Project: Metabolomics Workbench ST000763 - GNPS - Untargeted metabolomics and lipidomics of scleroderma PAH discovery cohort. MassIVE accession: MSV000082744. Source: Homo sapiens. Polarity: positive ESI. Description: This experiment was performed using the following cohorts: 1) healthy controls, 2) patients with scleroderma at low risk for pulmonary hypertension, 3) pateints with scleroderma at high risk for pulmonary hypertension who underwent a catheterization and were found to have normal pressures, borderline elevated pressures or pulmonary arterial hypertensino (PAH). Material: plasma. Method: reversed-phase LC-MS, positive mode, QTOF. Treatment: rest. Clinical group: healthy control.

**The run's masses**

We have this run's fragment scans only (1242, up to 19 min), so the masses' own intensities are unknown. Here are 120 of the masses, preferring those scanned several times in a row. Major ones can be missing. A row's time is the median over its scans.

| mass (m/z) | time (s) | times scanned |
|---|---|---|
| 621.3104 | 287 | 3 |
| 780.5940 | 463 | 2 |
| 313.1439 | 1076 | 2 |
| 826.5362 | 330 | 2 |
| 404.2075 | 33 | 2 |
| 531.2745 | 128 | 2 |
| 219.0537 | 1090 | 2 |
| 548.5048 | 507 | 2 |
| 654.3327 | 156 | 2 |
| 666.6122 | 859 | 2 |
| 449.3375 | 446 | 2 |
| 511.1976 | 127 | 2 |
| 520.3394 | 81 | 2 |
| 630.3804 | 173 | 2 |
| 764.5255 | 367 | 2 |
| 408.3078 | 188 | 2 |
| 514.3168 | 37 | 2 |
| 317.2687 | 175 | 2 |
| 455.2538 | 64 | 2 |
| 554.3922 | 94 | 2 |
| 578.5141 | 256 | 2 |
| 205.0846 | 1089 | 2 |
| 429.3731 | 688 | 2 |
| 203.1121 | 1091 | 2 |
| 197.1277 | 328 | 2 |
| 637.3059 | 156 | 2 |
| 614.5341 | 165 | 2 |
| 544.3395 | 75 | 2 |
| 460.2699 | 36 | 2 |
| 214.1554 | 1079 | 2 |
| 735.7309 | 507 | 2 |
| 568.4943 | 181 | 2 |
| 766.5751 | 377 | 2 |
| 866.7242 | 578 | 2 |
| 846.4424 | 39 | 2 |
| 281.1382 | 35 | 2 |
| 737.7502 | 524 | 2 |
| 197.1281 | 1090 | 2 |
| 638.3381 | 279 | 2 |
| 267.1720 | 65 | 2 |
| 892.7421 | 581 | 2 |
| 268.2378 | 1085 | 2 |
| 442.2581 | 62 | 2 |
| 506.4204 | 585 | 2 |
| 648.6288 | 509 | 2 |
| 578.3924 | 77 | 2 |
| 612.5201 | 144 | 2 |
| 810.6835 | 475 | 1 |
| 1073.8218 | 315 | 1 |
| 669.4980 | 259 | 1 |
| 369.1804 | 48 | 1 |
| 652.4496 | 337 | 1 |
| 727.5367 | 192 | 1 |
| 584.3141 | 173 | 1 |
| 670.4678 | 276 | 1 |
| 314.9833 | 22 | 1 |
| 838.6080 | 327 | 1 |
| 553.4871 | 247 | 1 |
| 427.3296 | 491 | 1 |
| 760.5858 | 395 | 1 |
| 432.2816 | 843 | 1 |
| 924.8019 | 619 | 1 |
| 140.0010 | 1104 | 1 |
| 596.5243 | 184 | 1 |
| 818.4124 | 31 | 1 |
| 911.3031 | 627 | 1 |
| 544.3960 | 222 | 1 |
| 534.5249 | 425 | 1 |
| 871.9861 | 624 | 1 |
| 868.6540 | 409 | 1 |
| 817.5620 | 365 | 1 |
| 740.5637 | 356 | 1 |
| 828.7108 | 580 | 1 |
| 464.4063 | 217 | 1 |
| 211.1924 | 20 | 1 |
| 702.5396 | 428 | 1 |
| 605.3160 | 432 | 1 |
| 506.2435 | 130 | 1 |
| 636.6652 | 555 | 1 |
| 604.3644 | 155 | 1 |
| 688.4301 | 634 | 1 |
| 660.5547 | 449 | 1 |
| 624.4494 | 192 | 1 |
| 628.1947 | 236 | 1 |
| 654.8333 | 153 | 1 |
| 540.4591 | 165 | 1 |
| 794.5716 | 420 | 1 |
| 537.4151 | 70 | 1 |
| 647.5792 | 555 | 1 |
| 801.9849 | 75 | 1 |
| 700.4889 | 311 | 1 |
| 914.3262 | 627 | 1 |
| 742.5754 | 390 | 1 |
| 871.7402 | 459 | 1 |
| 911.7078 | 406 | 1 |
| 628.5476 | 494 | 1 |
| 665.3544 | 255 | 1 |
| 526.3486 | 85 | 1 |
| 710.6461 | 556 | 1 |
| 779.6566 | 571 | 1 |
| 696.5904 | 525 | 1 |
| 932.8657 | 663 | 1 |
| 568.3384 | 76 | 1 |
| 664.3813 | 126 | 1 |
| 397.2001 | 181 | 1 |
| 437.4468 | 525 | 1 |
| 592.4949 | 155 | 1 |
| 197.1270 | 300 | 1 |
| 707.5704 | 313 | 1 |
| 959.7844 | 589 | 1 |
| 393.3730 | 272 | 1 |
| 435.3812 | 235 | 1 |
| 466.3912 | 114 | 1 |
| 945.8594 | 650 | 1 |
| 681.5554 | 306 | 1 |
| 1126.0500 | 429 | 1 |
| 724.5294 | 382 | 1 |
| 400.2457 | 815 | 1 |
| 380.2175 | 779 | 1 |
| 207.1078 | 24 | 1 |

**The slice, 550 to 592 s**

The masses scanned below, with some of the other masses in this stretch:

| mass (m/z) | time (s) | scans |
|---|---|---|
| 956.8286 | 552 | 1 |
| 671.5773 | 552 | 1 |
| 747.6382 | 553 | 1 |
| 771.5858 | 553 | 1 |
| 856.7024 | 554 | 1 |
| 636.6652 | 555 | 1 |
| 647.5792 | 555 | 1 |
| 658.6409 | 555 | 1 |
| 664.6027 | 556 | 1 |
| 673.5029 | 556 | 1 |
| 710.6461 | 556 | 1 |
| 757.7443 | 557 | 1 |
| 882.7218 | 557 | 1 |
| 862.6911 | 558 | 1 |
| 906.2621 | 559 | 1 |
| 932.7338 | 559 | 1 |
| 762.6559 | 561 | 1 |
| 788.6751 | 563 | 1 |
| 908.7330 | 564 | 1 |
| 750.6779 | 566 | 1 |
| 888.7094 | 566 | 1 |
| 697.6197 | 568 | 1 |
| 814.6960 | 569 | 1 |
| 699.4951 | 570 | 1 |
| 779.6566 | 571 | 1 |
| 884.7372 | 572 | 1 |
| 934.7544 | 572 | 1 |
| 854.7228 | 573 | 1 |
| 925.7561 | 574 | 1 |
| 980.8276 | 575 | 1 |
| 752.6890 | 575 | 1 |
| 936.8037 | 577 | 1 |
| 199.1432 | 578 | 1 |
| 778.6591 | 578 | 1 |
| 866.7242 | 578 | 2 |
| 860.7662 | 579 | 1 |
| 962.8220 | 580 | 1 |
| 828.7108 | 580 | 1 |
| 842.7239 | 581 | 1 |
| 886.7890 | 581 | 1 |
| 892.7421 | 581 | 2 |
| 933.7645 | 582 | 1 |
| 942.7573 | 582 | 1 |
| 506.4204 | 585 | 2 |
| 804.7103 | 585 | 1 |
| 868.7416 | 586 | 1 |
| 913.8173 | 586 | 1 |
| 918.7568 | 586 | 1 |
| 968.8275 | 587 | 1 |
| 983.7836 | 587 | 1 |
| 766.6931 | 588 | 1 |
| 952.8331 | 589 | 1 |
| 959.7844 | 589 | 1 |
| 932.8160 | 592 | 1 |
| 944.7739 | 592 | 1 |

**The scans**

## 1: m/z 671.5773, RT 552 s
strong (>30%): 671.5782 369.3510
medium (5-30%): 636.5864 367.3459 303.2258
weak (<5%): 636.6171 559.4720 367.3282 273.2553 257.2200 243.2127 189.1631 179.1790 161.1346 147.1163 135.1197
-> Probably CE 20:5, C47H74O2, as [M+H]+. (p = 0.72).
Annotated peaks: 147.1163: C11H15+; 369.3510: C27H45+; 671.5782: C47H75O2+ precursor

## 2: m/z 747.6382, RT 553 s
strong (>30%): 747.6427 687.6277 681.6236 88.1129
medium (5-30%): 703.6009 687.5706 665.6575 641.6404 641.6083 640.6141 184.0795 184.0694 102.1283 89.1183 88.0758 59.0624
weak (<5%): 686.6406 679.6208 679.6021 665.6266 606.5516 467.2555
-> Fragments with one fitting formula: 102.1283 C6H16N+, 88.1129 C5H14N+, 88.0758 C4H10NO+.

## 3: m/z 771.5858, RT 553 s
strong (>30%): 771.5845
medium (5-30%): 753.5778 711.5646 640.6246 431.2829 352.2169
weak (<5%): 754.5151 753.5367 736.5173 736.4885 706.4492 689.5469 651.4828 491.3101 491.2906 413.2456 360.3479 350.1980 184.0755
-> Neutral losses: H2O to 753.5778, C2H4O2 to 711.5646.

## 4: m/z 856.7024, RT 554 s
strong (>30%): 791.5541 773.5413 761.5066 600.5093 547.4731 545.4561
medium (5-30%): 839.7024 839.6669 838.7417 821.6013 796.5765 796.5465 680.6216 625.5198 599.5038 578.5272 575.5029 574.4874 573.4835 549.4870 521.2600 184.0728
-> Tentative composition C53H94NO7+.

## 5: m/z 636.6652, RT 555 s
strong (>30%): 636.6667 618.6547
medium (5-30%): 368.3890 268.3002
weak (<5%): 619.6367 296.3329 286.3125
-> Tentatively N-[(2S,3R)-3-hydroxyoctadecan-2-yl]tetracosanamide, CCCCCCCCCCCCCCCCCCCCCCCC(=O)NC(C)C(O)CCCCCCCCCCCCCCC or a related isomer (C42H85NO2, [M+H]+). (p = 0.53).
Annotated peaks: 268.3002: C18H38N+; 286.3125: C18H40NO+; 368.3890: C24H50NO+; 618.6547: C42H84NO+ (H2O lost); 619.6367: C42H83O2+ (NH3 lost); 636.6667: C42H86NO2+ precursor

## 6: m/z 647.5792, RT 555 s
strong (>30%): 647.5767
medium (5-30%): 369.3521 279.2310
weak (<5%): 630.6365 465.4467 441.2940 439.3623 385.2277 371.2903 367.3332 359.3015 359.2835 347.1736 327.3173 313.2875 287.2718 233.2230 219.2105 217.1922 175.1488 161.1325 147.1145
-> Ion C45H75O2+, likely [M+H]+ of C45H74O2; structure open. A better scan would help confirm this. (p = 0.76).
Annotated peaks: 161.1325: C12H17+; 279.2310: C18H31O2+; 369.3521: C27H45+; 647.5767: C45H75O2+ precursor

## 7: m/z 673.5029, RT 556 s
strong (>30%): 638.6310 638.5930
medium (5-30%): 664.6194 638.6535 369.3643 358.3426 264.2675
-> Likely inorganic or metal-containing ion. A better scan would help confirm this. (p = 0.75)

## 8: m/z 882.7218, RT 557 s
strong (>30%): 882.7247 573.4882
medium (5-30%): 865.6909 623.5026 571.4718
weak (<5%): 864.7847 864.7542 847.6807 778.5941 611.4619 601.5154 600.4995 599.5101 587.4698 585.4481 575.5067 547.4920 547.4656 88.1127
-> Ion C55H96NO7+, likely [M+NH4]+ of C55H92O7; structure open. (p = 0.73). Likely class: Glycerolipids.
Annotated peaks: 571.4718: C37H63O4+; 573.4882: C37H65O4+; 575.5067: C37H67O4+; 623.5026: C41H67O4+; 847.6807: C55H91O6+ (H2O + NH3 lost); 865.6909: C55H93O7+ (NH3 lost); 882.7247: C55H96NO7+ precursor

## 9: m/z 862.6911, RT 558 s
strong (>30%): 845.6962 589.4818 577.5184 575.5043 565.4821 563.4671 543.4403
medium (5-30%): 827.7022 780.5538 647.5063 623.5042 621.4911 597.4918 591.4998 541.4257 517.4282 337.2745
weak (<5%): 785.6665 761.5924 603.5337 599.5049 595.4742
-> [M+NH4]+ of TG 52:9, C55H88O6 (rule-based lipid annotation). Sum composition; the individual chains are not resolved.
Annotated peaks: 337.2745: C21H37O3+; 517.4282: C33H57O4+; 541.4257: C35H57O4+; 543.4403: C35H59O4+; 563.4671: C35H63O5+; 565.4821: C35H65O5+; 575.5043: C37H67O4+; 577.5184: C37H69O4+; 589.4818: C37H65O5+; 591.4998: C37H67O5+; 595.4742: C39H63O4+; 599.5049: C39H67O4+; 603.5337: C39H71O4+; 621.4911: C41H65O4+; 623.5042: C41H67O4+; 647.5063: C43H67O4+; 785.6665: C50H89O6+ (C5H3N lost)

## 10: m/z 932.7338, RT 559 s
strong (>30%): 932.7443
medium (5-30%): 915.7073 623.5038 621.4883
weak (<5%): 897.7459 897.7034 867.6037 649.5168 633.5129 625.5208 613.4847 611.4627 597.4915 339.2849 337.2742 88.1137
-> Tentative composition C59H98NO7+. (p = 0.59).
Annotated peaks: 337.2742: C21H37O3+; 613.4847: C39H65O5+; 621.4883: C41H65O4+; 623.5038: C41H67O4+; 625.5208: C41H69O4+; 915.7073: C59H95O7+ (NH3 lost); 932.7443: C59H98NO7+ precursor

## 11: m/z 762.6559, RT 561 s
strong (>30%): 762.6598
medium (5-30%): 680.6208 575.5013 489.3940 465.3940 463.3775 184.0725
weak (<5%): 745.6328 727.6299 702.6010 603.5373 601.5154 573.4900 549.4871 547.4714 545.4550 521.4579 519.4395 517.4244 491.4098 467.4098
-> The ion is C47H88NO6+. (p = 1.00). Likely class: Glycerolipids.
Annotated peaks: 463.3775: C29H51O4+; 465.3940: C29H53O4+; 467.4098: C29H55O4+; 489.3940: C31H53O4+; 491.4098: C31H55O4+; 517.4244: C33H57O4+; 519.4395: C33H59O4+; 521.4579: C33H61O4+; 545.4550: C35H61O4+; 547.4714: C35H63O4+; 573.4900: C37H65O4+ (C10H23NO2 lost); 603.5373: C39H71O4+ (C8H17NO2 lost); 680.6208: C42H82NO5+ (C5H6O lost); 745.6328: C47H85O6+ (NH3 lost); 762.6598: C47H88NO6+ precursor

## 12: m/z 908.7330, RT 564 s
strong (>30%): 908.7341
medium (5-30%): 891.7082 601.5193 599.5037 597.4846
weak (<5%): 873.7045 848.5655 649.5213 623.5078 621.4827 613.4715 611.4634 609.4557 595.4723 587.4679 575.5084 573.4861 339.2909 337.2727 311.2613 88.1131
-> The ion is C57H98NO7+. (p = 0.98). Likely class: Glycerolipids.
Annotated peaks: 573.4861: C37H65O4+; 587.4679: C37H63O5+; 599.5037: C39H67O4+; 601.5193: C39H69O4+; 623.5078: C41H67O4+; 891.7082: C57H95O7+ (NH3 lost); 908.7341: C57H98NO7+ precursor

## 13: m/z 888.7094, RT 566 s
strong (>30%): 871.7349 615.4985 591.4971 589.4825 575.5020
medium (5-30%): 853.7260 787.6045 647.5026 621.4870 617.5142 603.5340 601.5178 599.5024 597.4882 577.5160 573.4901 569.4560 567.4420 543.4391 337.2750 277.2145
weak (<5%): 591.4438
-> The ion is C57H94NO6+. (p = 0.98). Likely class: Glycerolipids.
Annotated peaks: 337.2750: C21H37O3+; 543.4391: C35H59O4+; 567.4420: C37H59O4+; 569.4560: C37H61O4+; 573.4901: C37H65O4+; 575.5020: C37H67O4+; 589.4825: C37H65O5+; 591.4438: C39H59O4+; 591.4971: C37H67O5+; 597.4882: C39H65O4+; 599.5024: C39H67O4+; 601.5178: C39H69O4+; 603.5340: C39H71O4+; 615.4985: C39H67O5+; 617.5142: C39H69O5+; 621.4870: C41H65O4+; 647.5026: C43H67O4+

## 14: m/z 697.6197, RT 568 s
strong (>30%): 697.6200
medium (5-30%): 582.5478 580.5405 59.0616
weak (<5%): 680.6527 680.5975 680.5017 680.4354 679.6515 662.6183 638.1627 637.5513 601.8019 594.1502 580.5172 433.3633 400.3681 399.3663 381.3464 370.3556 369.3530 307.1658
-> Likely inorganic or metal-containing ion. A better scan would help confirm this. (p = 0.78)

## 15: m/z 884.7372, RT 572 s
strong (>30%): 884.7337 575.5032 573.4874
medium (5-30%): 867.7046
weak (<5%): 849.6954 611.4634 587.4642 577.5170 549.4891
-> Tentative composition C55H98NO7+.
Annotated peaks: 573.4874: C37H65O4+; 575.5032: C37H67O4+; 867.7046: C55H95O7+ (NH3 lost); 884.7337: C55H98NO7+ precursor

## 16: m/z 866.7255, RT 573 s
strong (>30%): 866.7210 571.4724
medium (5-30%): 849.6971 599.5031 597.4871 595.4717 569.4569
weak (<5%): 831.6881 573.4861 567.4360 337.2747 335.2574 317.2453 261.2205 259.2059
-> Level 3: TG 52:7 | C55H92O6 | [M+NH4]+.
Annotated peaks: 261.2205: C18H29O+; 337.2747: C21H37O3+; 569.4569: C37H61O4+; 571.4724: C37H63O4+; 573.4861: C37H65O4+; 595.4717: C39H63O4+; 597.4871: C39H65O4+; 599.5031: C39H67O4+; 831.6881: C55H91O5+ (H2O + NH3 lost); 849.6971: C55H93O6+ (NH3 lost); 866.7210: C55H96NO6+ precursor

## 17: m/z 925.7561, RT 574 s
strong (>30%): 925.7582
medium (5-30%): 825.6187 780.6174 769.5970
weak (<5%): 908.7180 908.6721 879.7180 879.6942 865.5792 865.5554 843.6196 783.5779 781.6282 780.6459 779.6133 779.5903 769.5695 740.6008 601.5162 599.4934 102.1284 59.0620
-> Neutral losses: C2H6O to 879.7180. Fragments with one fitting formula: 102.1284 C6H16N+.

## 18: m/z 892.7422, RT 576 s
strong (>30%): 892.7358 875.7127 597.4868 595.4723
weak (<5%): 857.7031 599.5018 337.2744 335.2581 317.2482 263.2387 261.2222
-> [M+NH4]+ of TG 54:8, C57H94O6 (rule-based lipid annotation).
Annotated peaks: 261.2222: C18H29O+; 595.4723: C39H63O4+; 597.4868: C39H65O4+; 599.5018: C39H67O4+; 857.7031: C57H93O5+ (H2O + NH3 lost); 875.7127: C57H95O6+ (NH3 lost); 892.7358: C57H98NO6+ precursor

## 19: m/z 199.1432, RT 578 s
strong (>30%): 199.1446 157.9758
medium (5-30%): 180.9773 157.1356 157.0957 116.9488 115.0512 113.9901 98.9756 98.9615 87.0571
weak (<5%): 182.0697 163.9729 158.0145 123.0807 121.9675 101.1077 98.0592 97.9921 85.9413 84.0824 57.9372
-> Neutral losses: C3H6 to 157.0957. Fragments with one fitting formula: 101.1077 C5H13N2+.

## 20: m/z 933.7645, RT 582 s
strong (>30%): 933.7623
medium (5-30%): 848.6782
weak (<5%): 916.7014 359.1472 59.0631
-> Tentative composition C59H101N2O6+. This ion alone may not settle the call. (p = 0.69).
Annotated peaks: 848.6782: C54H90NO6+ (C5H11N lost); 933.7623: C59H101N2O6+ precursor

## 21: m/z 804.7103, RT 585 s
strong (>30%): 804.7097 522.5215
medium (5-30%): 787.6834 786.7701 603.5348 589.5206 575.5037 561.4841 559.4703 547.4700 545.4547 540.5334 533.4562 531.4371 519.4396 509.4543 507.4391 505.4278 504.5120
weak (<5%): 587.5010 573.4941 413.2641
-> The ion is C50H94NO6+.

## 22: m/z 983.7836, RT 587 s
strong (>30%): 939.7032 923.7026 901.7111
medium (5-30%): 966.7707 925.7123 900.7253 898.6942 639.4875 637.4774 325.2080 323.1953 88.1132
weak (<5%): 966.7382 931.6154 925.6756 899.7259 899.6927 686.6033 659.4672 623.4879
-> Tentative composition C63H103N2O6+. This ion alone may not settle the call. (p = 0.83).
Annotated peaks: 88.1132: C5H14N+; 637.4774: C43H61N2O2+; 898.6942: C58H92NO6+ (C5H11N lost); 900.7253: C62H94NO3+; 901.7111: C62H93O4+; 923.7026: C60H93NO6+•; 925.7123: C60H95NO6+•

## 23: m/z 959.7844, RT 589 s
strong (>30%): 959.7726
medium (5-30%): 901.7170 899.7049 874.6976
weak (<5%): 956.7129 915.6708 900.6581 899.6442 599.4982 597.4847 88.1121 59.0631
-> Tentative composition C61H103N2O6+. This ion alone may not settle the call. (p = 0.71).
Annotated peaks: 597.4847: C34H65N2O6+; 599.4982: C34H67N2O6+; 899.7049: C58H93NO6+•; 901.7170: C58H95NO6+•; 959.7726: C61H103N2O6+ precursor

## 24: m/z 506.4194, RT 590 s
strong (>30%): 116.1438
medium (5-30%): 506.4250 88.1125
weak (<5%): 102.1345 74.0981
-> Fragments with one fitting formula: 116.1438 C7H18N+, 88.1125 C5H14N+. Candidate ion formulas, none certain: C31H56NO4+, score 0.38.

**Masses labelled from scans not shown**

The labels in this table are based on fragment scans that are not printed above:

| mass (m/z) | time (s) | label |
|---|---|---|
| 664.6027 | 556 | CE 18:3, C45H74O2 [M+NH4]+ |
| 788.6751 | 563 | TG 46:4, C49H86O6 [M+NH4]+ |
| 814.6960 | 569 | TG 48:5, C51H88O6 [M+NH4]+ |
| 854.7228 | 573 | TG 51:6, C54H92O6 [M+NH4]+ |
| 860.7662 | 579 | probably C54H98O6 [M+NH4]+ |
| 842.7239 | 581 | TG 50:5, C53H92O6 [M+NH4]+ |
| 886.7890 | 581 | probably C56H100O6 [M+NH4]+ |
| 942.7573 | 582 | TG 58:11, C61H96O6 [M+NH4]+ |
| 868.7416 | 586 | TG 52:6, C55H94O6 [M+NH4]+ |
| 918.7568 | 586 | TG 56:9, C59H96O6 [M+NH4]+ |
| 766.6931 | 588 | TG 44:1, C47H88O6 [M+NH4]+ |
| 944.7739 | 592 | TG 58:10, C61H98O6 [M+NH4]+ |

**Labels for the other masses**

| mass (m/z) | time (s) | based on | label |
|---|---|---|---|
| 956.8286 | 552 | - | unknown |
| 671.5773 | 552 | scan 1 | likely CE 20:5, C47H74O2 [M+H]+ |
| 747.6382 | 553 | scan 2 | unknown |
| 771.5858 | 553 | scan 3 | unknown |
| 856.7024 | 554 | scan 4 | tentatively C53H94NO7+ |
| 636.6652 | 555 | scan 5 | tentatively N-[(2S,3R)-3-hydroxyoctadecan-2-yl]tetracosanamide or an isomer, C42H85NO2 [M+H]+ |
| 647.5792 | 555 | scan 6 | probably C45H74O2 [M+H]+ |
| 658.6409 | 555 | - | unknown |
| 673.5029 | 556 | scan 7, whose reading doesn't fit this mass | unknown |
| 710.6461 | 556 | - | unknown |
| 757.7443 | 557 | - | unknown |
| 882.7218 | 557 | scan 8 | probably C55H92O7 [M+NH4]+ |
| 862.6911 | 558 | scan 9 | TG 52:9, C55H88O6 [M+NH4]+ |
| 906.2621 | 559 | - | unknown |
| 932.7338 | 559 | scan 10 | tentatively C59H98NO7+ |
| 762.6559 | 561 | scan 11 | C47H88NO6+ |
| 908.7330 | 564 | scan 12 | C57H98NO7+ |
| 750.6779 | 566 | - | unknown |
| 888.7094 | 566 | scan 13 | C57H94NO6+ |
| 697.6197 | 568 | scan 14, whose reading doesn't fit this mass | unknown |
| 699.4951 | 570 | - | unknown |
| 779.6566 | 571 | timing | probably [M+H-H2O]+ of the molecule that gives 814.6960 (TG 48:5) |
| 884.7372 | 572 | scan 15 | tentatively C55H98NO7+ |
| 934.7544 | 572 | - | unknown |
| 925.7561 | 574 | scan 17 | unknown |
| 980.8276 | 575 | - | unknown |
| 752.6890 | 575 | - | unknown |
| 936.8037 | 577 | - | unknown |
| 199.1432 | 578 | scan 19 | unknown |
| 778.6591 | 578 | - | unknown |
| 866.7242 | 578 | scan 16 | TG 52:7, C55H92O6 [M+NH4]+ |
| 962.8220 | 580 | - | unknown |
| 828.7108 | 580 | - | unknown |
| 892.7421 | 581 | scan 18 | TG 54:8, C57H94O6 [M+NH4]+ |
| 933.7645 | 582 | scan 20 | tentatively C59H101N2O6+ |
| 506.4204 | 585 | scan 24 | unknown |
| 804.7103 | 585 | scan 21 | probably C50H94NO6+ |
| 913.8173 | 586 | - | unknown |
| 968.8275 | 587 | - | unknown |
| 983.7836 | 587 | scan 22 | tentatively C63H103N2O6+ |
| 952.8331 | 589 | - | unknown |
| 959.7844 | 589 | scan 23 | tentatively C61H103N2O6+ |
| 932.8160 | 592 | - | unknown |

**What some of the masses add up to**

- At 569 s, 2 masses probably come from one molecule, TG 48:5 (C51H88O6): 814.6960 [M+NH4]+ and 779.6566 [M+H-H2O]+.